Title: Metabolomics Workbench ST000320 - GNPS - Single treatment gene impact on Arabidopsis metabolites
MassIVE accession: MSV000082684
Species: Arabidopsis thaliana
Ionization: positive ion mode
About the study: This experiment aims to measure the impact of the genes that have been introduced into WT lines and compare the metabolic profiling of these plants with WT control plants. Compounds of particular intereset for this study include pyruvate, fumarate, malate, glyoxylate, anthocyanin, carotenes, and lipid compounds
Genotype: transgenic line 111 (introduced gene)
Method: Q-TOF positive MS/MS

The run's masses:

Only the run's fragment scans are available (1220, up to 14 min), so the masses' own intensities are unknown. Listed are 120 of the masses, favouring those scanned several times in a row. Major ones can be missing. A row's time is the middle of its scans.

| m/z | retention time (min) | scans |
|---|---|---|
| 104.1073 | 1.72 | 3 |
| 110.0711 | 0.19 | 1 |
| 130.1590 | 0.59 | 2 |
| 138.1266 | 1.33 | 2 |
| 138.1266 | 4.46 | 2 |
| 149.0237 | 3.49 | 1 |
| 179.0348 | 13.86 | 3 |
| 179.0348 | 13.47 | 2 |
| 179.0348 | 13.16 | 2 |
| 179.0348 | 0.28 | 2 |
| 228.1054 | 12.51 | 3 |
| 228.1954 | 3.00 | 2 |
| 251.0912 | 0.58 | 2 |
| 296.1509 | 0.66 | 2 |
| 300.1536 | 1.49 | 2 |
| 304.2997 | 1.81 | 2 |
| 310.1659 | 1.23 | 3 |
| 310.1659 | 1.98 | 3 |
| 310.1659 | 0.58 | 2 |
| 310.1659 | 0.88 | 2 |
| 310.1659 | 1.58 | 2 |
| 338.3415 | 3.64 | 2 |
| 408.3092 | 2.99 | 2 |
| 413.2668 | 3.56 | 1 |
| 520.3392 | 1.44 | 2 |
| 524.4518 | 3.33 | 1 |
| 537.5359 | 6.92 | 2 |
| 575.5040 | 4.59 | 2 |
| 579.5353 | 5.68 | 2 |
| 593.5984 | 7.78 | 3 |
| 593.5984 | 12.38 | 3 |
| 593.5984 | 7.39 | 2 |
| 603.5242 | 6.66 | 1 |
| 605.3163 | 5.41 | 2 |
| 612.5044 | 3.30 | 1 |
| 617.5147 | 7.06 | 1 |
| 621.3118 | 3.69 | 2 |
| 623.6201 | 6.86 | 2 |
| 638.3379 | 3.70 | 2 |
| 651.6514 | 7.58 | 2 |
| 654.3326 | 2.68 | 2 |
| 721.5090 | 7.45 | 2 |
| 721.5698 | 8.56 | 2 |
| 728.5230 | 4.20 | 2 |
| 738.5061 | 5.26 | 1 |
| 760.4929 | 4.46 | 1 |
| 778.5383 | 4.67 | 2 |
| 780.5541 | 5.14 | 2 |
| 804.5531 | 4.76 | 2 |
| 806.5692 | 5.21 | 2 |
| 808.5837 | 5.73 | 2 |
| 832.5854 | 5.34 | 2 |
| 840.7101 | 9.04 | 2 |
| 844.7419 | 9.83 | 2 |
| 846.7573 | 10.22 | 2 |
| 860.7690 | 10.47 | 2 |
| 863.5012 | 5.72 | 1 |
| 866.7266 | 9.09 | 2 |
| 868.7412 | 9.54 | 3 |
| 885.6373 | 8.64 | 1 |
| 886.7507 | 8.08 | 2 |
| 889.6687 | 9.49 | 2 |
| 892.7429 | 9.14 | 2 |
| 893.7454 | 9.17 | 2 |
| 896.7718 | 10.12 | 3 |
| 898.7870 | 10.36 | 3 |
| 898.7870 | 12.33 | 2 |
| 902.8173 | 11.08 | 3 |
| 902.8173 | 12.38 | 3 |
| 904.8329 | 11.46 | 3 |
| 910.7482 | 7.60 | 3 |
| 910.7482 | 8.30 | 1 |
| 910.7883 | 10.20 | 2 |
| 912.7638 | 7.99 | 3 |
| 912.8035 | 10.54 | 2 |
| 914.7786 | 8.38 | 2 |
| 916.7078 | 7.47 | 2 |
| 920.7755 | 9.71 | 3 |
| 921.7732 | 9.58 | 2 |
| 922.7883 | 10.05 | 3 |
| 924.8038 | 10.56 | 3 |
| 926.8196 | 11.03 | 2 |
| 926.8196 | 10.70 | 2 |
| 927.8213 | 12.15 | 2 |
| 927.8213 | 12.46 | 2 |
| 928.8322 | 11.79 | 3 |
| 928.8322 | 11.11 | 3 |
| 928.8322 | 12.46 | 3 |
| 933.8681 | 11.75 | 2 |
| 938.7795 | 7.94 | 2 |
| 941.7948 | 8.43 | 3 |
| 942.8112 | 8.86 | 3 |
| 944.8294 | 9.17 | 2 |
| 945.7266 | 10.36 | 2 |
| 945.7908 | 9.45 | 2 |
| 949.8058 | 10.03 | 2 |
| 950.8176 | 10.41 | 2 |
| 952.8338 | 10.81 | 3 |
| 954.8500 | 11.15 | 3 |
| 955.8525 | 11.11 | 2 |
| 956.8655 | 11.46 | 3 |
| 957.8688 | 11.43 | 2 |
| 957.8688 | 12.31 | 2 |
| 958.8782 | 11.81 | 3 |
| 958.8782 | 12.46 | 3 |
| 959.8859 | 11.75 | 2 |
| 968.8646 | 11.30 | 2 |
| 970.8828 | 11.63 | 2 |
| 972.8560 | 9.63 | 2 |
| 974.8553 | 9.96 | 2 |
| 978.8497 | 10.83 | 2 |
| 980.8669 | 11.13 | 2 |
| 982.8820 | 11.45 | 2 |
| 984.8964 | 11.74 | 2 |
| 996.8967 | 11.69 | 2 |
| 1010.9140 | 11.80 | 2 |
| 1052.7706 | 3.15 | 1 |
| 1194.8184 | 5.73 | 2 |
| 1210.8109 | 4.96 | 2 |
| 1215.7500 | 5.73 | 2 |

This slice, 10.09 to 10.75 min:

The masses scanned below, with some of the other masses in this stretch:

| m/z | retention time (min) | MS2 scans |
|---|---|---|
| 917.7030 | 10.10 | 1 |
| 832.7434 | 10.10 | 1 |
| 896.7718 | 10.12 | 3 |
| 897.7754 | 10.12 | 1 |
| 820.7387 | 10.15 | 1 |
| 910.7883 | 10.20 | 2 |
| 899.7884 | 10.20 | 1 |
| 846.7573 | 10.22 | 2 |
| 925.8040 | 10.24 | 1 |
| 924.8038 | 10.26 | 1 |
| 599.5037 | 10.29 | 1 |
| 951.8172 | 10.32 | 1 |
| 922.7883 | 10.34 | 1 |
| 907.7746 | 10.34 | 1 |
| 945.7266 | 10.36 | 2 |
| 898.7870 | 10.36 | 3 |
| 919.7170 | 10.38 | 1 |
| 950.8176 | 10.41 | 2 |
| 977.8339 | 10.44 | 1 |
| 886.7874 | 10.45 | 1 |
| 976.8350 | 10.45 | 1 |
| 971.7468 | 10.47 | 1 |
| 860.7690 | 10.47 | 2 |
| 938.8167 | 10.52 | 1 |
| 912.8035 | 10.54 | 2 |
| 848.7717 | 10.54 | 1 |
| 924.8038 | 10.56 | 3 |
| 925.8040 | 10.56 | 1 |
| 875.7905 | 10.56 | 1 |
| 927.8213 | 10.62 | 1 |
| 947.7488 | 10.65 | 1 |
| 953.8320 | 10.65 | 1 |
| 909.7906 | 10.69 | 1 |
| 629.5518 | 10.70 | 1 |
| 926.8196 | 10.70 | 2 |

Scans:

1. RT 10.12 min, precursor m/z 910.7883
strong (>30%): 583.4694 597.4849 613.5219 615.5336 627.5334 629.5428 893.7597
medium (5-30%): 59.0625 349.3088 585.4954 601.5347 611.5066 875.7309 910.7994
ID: [M+NH4]+ of TG 55:6, C58H100O6 (rule-based lipid annotation). Sum composition; the individual chains are not resolved.
Peak assignments: 349.3088 = C23H41O2+; 583.4694 = C38H63O4+; 597.4849 = C39H65O4+; 611.5066 = C40H67O4+; 613.5219 = C40H69O4+; 615.5336 = C40H71O4+; 627.5334 = C41H71O4+; 893.7597 = C58H101O6+ (NH3 lost)

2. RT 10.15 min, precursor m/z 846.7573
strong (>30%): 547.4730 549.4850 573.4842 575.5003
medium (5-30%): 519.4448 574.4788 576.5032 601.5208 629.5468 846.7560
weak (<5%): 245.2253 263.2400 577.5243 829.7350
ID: [M+NH4]+ of TG 50:3, C53H96O6 (rule-based lipid annotation).
Peak assignments: 245.2253 = C18H29+; 519.4448 = C33H59O4+; 547.4730 = C35H63O4+; 549.4850 = C35H65O4+; 601.5208 = C39H69O4+; 846.7560 = precursor

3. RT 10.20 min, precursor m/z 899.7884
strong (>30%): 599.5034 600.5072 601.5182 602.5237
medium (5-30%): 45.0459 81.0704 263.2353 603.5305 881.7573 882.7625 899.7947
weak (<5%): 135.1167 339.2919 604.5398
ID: Composition C57H104NO6+; not identified further. The selected precursor is its M+1 isotope peak.

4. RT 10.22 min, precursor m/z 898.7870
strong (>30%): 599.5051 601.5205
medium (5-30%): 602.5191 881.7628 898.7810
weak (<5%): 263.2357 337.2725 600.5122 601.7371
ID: Lipid: TG 54:5 (C57H100O6, [M+NH4]+).
Peak assignments: 599.5051 = C39H67O4+; 601.5205 = C39H69O4+; 602.5191 = C38H68NO4+; 881.7628 = C57H101O6+ (NH3 lost); 898.7810 = precursor

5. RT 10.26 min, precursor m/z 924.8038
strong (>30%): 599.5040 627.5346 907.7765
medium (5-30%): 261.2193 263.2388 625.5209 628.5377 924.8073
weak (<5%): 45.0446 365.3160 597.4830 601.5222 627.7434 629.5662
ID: triacylglycerol; TG 56:6; C59H102O6; [M+NH4]+. Only the total of carbons and double bonds is known.
Peak assignments: 263.2388 = C18H31O+; 599.5040 = C39H67O4+; 601.5222 = C39H69O4+; 625.5209 = C41H69O4+; 627.5346 = C41H71O4+; 907.7765 = C59H103O6+ (NH3 lost); 924.8073 = precursor

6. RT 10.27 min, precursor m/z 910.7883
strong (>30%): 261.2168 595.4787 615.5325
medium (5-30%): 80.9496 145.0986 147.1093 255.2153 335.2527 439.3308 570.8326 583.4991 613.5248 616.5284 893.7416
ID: Composition C58H104NO6+; not identified further. (p = 0.98). Likely class: Glycerolipids.
Peak assignments: 439.3308 = C25H45NO5+•; 583.4991 = C38H65NO3+•; 595.4787 = C35H65NO6+•; 615.5325 = C40H71O4+; 616.5284 = C39H70NO4+

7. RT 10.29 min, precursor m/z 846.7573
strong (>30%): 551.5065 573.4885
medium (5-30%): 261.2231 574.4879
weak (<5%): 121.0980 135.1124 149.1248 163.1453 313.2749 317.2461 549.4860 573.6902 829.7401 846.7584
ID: triacylglycerol; TG 50:3; C53H96O6; [M+NH4]+. Sum composition; the individual chains are not resolved.
Peak assignments: 261.2231 = C18H29O+; 313.2749 = C19H37O3+; 551.5065 = C35H67O4+; 573.4885 = C37H65O4+; 846.7584 = precursor

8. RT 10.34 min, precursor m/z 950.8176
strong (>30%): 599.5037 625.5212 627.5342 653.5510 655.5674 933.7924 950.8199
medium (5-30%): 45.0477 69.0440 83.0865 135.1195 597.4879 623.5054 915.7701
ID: Lipid: TG 58:7 (C61H104O6, [M+NH4]+).
Peak assignments: 83.0865 = C6H11+; 597.4879 = C39H65O4+; 599.5037 = C39H67O4+; 623.5054 = C41H67O4+; 625.5212 = C41H69O4+; 627.5342 = C41H71O4+; 653.5510 = C43H73O4+; 655.5674 = C43H75O4+; 933.7924 = C61H105O6+ (NH3 lost); 950.8199 = precursor

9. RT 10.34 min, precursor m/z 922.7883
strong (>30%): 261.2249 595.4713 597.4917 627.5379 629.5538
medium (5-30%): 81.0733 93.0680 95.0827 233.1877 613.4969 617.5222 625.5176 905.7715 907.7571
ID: Composition C59H104NO6+; not identified further. (p = 1.00). Likely class: Glycerolipids.
Peak assignments: 595.4713 = C39H63O4+; 597.4917 = C39H65O4+; 625.5176 = C41H69O4+; 627.5379 = C41H71O4+

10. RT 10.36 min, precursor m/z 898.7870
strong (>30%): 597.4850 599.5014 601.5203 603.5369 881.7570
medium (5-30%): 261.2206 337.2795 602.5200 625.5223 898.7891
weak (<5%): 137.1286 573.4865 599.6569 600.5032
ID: [M+NH4]+ of TG 54:5, C57H100O6 (rule-based lipid annotation). Sum composition; the individual chains are not resolved.
Peak assignments: 261.2206 = C18H29O+; 573.4865 = C37H65O4+; 597.4850 = C39H65O4+; 599.5014 = C39H67O4+; 601.5203 = C39H69O4+; 603.5369 = C39H71O4+; 625.5223 = C41H69O4+; 881.7570 = C57H101O6+ (NH3 lost); 898.7891 = precursor

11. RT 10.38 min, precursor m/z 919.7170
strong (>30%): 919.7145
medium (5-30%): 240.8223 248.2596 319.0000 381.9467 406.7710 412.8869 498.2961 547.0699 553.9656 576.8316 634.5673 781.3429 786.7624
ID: Comes out with scan 4, and the two masses fit one molecule, C57H100O6, as [M+NH4]+ there and [M+K]+ here. That would make the ion C57H100KO6+.

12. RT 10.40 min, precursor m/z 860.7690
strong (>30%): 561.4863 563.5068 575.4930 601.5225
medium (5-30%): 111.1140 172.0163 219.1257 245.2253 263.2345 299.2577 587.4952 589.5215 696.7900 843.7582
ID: Composition C54H102NO6+; not identified further. (p = 0.98). Likely class: Glycerolipids.
Peak assignments: 219.1257 = C13H17NO2+•; 245.2253 = C18H29+; 299.2577 = C18H35O3+; 561.4863 = C36H65O4+; 563.5068 = C36H67O4+; 575.4930 = C36H65NO4+•; 587.4952 = C37H65NO4+•; 589.5215 = C38H69O4+; 601.5225 = C39H69O4+

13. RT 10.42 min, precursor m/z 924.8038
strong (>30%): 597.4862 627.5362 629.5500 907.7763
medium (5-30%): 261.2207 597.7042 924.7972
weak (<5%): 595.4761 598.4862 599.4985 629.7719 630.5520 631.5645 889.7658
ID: Lipid: TG 56:6 (C59H102O6, [M+NH4]+).
Peak assignments: 261.2207 = C18H29O+; 595.4761 = C39H63O4+; 597.4862 = C39H65O4+; 627.5362 = C41H71O4+; 629.5500 = C41H73O4+; 889.7658 = C59H101O5+ (H2O + NH3 lost); 907.7763 = C59H103O6+ (NH3 lost); 924.7972 = precursor

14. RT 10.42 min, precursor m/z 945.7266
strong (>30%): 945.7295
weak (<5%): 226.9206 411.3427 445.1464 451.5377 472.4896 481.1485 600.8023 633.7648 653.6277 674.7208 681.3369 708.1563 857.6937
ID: Ion formula probably C59H102KO6+. Another ion of the same compound would help confirm this.

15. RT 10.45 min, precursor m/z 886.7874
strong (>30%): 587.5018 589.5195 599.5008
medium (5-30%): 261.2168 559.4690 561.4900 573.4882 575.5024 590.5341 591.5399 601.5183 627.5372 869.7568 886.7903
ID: triacylglycerol; TG 53:4; C56H100O6; [M+NH4]+. Only the total of carbons and double bonds is known.
Peak assignments: 561.4900 = C36H65O4+; 573.4882 = C37H65O4+; 575.5024 = C37H67O4+; 587.5018 = C38H67O4+; 589.5195 = C38H69O4+; 590.5341 = C34H72NO6+; 599.5008 = C39H67O4+; 601.5183 = C39H69O4+; 627.5372 = C41H71O4+; 869.7568 = C56H101O6+ (NH3 lost); 886.7903 = precursor

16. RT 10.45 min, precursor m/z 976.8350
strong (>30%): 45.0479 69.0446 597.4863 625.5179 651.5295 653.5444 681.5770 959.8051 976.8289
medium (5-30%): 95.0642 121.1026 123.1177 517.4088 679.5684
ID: Lipid: TG 60:8 (C63H106O6, [M+NH4]+). Only the total of carbons and double bonds is known.
Peak assignments: 123.1177 = C9H15+; 597.4863 = C39H65O4+; 625.5179 = C41H69O4+; 679.5684 = C45H75O4+; 959.8051 = C63H107O6+ (NH3 lost); 976.8289 = precursor

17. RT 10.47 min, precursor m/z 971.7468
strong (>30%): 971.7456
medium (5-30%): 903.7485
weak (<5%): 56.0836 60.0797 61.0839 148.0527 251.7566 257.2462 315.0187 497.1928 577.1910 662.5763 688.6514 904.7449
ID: Appears at about the same time as scan 8, and together they fit one molecule, C61H104O6, as [M+NH4]+ there and [M+K]+ here. That would make the ion C61H104KO6+.

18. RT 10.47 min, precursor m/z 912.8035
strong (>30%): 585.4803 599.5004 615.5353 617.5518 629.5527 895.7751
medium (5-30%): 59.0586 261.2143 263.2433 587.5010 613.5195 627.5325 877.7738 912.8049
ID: [M+NH4]+ of TG 55:5, C58H102O6 (rule-based lipid annotation).
Peak assignments: 587.5010 = C38H67O4+; 599.5004 = C39H67O4+; 613.5195 = C40H69O4+; 615.5353 = C40H71O4+; 617.5518 = C40H73O4+; 627.5325 = C41H71O4+; 629.5527 = C41H73O4+; 895.7751 = C58H103O6+ (NH3 lost); 912.8049 = precursor

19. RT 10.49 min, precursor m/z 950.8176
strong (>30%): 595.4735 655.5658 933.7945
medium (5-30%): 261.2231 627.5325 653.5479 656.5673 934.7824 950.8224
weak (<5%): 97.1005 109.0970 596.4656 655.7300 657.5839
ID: triacylglycerol; TG 58:7; C61H104O6; [M+NH4]+. Only the total of carbons and double bonds is known.
Peak assignments: 261.2231 = C18H29O+; 595.4735 = C39H63O4+; 596.4656 = C38H62NO4+; 627.5325 = C41H71O4+; 653.5479 = C43H73O4+; 655.5658 = C43H75O4+; 657.5839 = C43H77O4+; 933.7945 = C61H105O6+ (NH3 lost); 934.7824 = C60H104NO6+ (CH4 lost); 950.8224 = precursor

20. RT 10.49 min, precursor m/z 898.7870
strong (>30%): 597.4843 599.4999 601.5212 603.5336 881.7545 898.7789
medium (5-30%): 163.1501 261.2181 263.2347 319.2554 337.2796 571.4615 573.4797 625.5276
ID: Lipid: TG 54:5 (C57H100O6, [M+NH4]+). Sum composition; the individual chains are not resolved.
Peak assignments: 571.4615 = C36H61NO4+•; 573.4797 = C36H63NO4+•; 601.5212 = C39H69O4+; 603.5336 = C39H71O4+; 898.7789 = precursor

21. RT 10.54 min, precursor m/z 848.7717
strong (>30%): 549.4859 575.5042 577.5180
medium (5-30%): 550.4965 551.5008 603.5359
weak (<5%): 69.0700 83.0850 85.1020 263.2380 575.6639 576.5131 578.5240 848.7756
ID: Level 3: TG 50:2 | C53H98O6 | [M+NH4]+.
Peak assignments: 263.2380 = C18H31O+; 549.4859 = C35H65O4+; 551.5008 = C35H67O4+; 575.5042 = C37H67O4+; 577.5180 = C37H69O4+; 603.5359 = C39H71O4+; 848.7756 = precursor

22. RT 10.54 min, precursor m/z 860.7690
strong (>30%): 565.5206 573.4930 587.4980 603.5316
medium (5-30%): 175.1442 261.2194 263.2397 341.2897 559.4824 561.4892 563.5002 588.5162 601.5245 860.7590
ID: Lipid: TG 51:3 (C54H98O6, [M+NH4]+). Only the total of carbons and double bonds is known.
Peak assignments: 561.4892 = C36H65O4+; 565.5206 = C36H69O4+; 603.5316 = C39H71O4+

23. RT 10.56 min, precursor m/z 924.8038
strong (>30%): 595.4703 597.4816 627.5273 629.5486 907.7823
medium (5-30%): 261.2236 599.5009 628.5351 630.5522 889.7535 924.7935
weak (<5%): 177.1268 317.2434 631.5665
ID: [M+NH4]+ of TG 56:6, C59H102O6 (rule-based lipid annotation). Only the total of carbons and double bonds is known.
Peak assignments: 177.1268 = C12H17O+; 595.4703 = C39H63O4+; 599.5009 = C39H67O4+; 629.5486 = C41H73O4+; 631.5665 = C41H75O4+; 924.7935 = precursor

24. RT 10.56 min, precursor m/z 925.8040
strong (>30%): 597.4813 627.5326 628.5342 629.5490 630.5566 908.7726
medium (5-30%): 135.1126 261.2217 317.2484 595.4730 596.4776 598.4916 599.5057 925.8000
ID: Composition C59H106NO6+; not identified further. (p = 0.94) Likely class: Glycerolipids. The selected precursor is its M+1 isotope peak.

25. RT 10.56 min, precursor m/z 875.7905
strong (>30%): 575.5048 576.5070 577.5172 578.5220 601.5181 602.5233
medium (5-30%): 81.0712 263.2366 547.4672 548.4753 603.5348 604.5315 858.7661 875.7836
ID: Ion formula probably C55H104NO6+.

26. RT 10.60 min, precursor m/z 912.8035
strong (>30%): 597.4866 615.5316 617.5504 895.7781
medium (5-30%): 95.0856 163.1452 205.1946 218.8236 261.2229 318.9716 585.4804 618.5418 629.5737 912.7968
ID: Level 3: TG 55:5 | C58H102O6 | [M+NH4]+.
Peak assignments: 95.0856 = C7H11+; 205.1946 = C15H25+; 261.2229 = C18H29O+; 597.4866 = C39H65O4+; 615.5316 = C40H71O4+; 617.5504 = C40H73O4+; 629.5737 = C38H77O6+; 895.7781 = C58H103O6+ (NH3 lost); 912.7968 = precursor

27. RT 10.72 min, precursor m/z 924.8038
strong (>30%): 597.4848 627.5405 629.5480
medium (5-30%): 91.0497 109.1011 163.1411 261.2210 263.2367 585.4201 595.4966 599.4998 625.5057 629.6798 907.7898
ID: Composition C59H106NO6+; not identified further. (p = 0.97). Likely class: Glycerolipids.
Peak assignments: 109.1011 = C8H13+; 261.2210 = C18H29O+; 263.2367 = C18H31O+; 597.4848 = C39H65O4+; 629.5480 = C41H73O4+

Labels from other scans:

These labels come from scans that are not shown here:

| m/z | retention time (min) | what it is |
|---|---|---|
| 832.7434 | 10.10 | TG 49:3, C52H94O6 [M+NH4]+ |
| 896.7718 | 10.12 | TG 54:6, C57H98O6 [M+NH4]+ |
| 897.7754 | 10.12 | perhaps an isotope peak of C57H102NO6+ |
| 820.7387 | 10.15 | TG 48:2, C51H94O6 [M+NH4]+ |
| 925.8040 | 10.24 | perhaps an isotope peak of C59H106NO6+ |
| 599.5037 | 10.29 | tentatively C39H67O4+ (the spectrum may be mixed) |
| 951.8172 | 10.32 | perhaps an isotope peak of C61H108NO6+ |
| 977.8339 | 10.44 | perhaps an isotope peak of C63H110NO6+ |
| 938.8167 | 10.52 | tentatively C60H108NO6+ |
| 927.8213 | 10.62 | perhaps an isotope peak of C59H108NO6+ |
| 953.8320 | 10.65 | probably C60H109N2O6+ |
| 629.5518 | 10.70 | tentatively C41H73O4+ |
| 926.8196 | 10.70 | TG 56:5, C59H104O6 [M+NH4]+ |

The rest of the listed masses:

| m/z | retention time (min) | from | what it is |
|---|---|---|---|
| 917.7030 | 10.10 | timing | probably [M+K]+ of the molecule that gives 896.7718 (TG 54:6) |
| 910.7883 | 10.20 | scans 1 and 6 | TG 55:6, C58H100O6 [M+NH4]+ |
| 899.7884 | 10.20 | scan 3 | perhaps an isotope peak of C57H104NO6+ |
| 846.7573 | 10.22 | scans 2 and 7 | TG 50:3, C53H96O6 [M+NH4]+ |
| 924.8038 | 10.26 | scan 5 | TG 56:6, C59H102O6 [M+NH4]+ |
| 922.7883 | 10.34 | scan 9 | C59H104NO6+ |
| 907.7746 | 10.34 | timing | probably [M+H]+ of the molecule that gives 924.8038 (TG 56:6) |
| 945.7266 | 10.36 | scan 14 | tentatively C59H102KO6+ |
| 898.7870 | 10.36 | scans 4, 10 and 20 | TG 54:5, C57H100O6 [M+NH4]+ |
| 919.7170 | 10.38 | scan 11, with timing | probably [M+K]+ of the molecule that gives 898.7870 (TG 54:5) |
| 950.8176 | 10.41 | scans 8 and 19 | TG 58:7, C61H104O6 [M+NH4]+ |
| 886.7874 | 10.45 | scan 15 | TG 53:4, C56H100O6 [M+NH4]+ |
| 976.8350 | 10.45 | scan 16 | TG 60:8, C63H106O6 [M+NH4]+ |
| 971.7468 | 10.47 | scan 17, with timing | probably [M+K]+ of the molecule that gives 950.8176 (TG 58:7) |
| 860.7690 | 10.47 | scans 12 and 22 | TG 51:3, C54H98O6 [M+NH4]+ |
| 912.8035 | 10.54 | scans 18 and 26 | TG 55:5, C58H102O6 [M+NH4]+ |
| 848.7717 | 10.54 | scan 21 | TG 50:2, C53H98O6 [M+NH4]+ |
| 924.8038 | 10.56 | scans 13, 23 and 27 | TG 56:6, C59H102O6 [M+NH4]+ |
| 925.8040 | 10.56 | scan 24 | perhaps an isotope peak of C59H106NO6+ |
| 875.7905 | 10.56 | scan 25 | perhaps an isotope peak of C55H104NO6+ |
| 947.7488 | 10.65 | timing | probably [M+K]+ of the molecule that gives 926.8196 (TG 56:5) |
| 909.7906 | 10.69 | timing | probably [M+H]+ of the molecule that gives 926.8196 (TG 56:5) |

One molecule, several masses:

- At 10.12 min, 2 masses probably come from one molecule, TG 54:6 (C57H98O6): 896.7718 [M+NH4]+ and 917.7030 [M+K]+.
- At 10.26 min, 2 masses probably come from one molecule, TG 56:6 (C59H102O6): 924.8038 [M+NH4]+ and 907.7746 [M+H]+.
- At 10.36 min, 2 masses probably come from one molecule, TG 54:5 (C57H100O6): 898.7870 [M+NH4]+ and 919.7170 [M+K]+.
- At 10.41 min, 2 masses probably come from one molecule, TG 58:7 (C61H104O6): 950.8176 [M+NH4]+ and 971.7468 [M+K]+.
- At 10.70 min, 3 masses probably come from one molecule, TG 56:5 (C59H104O6): 926.8196 [M+NH4]+, 909.7906 [M+H]+ and 947.7488 [M+K]+.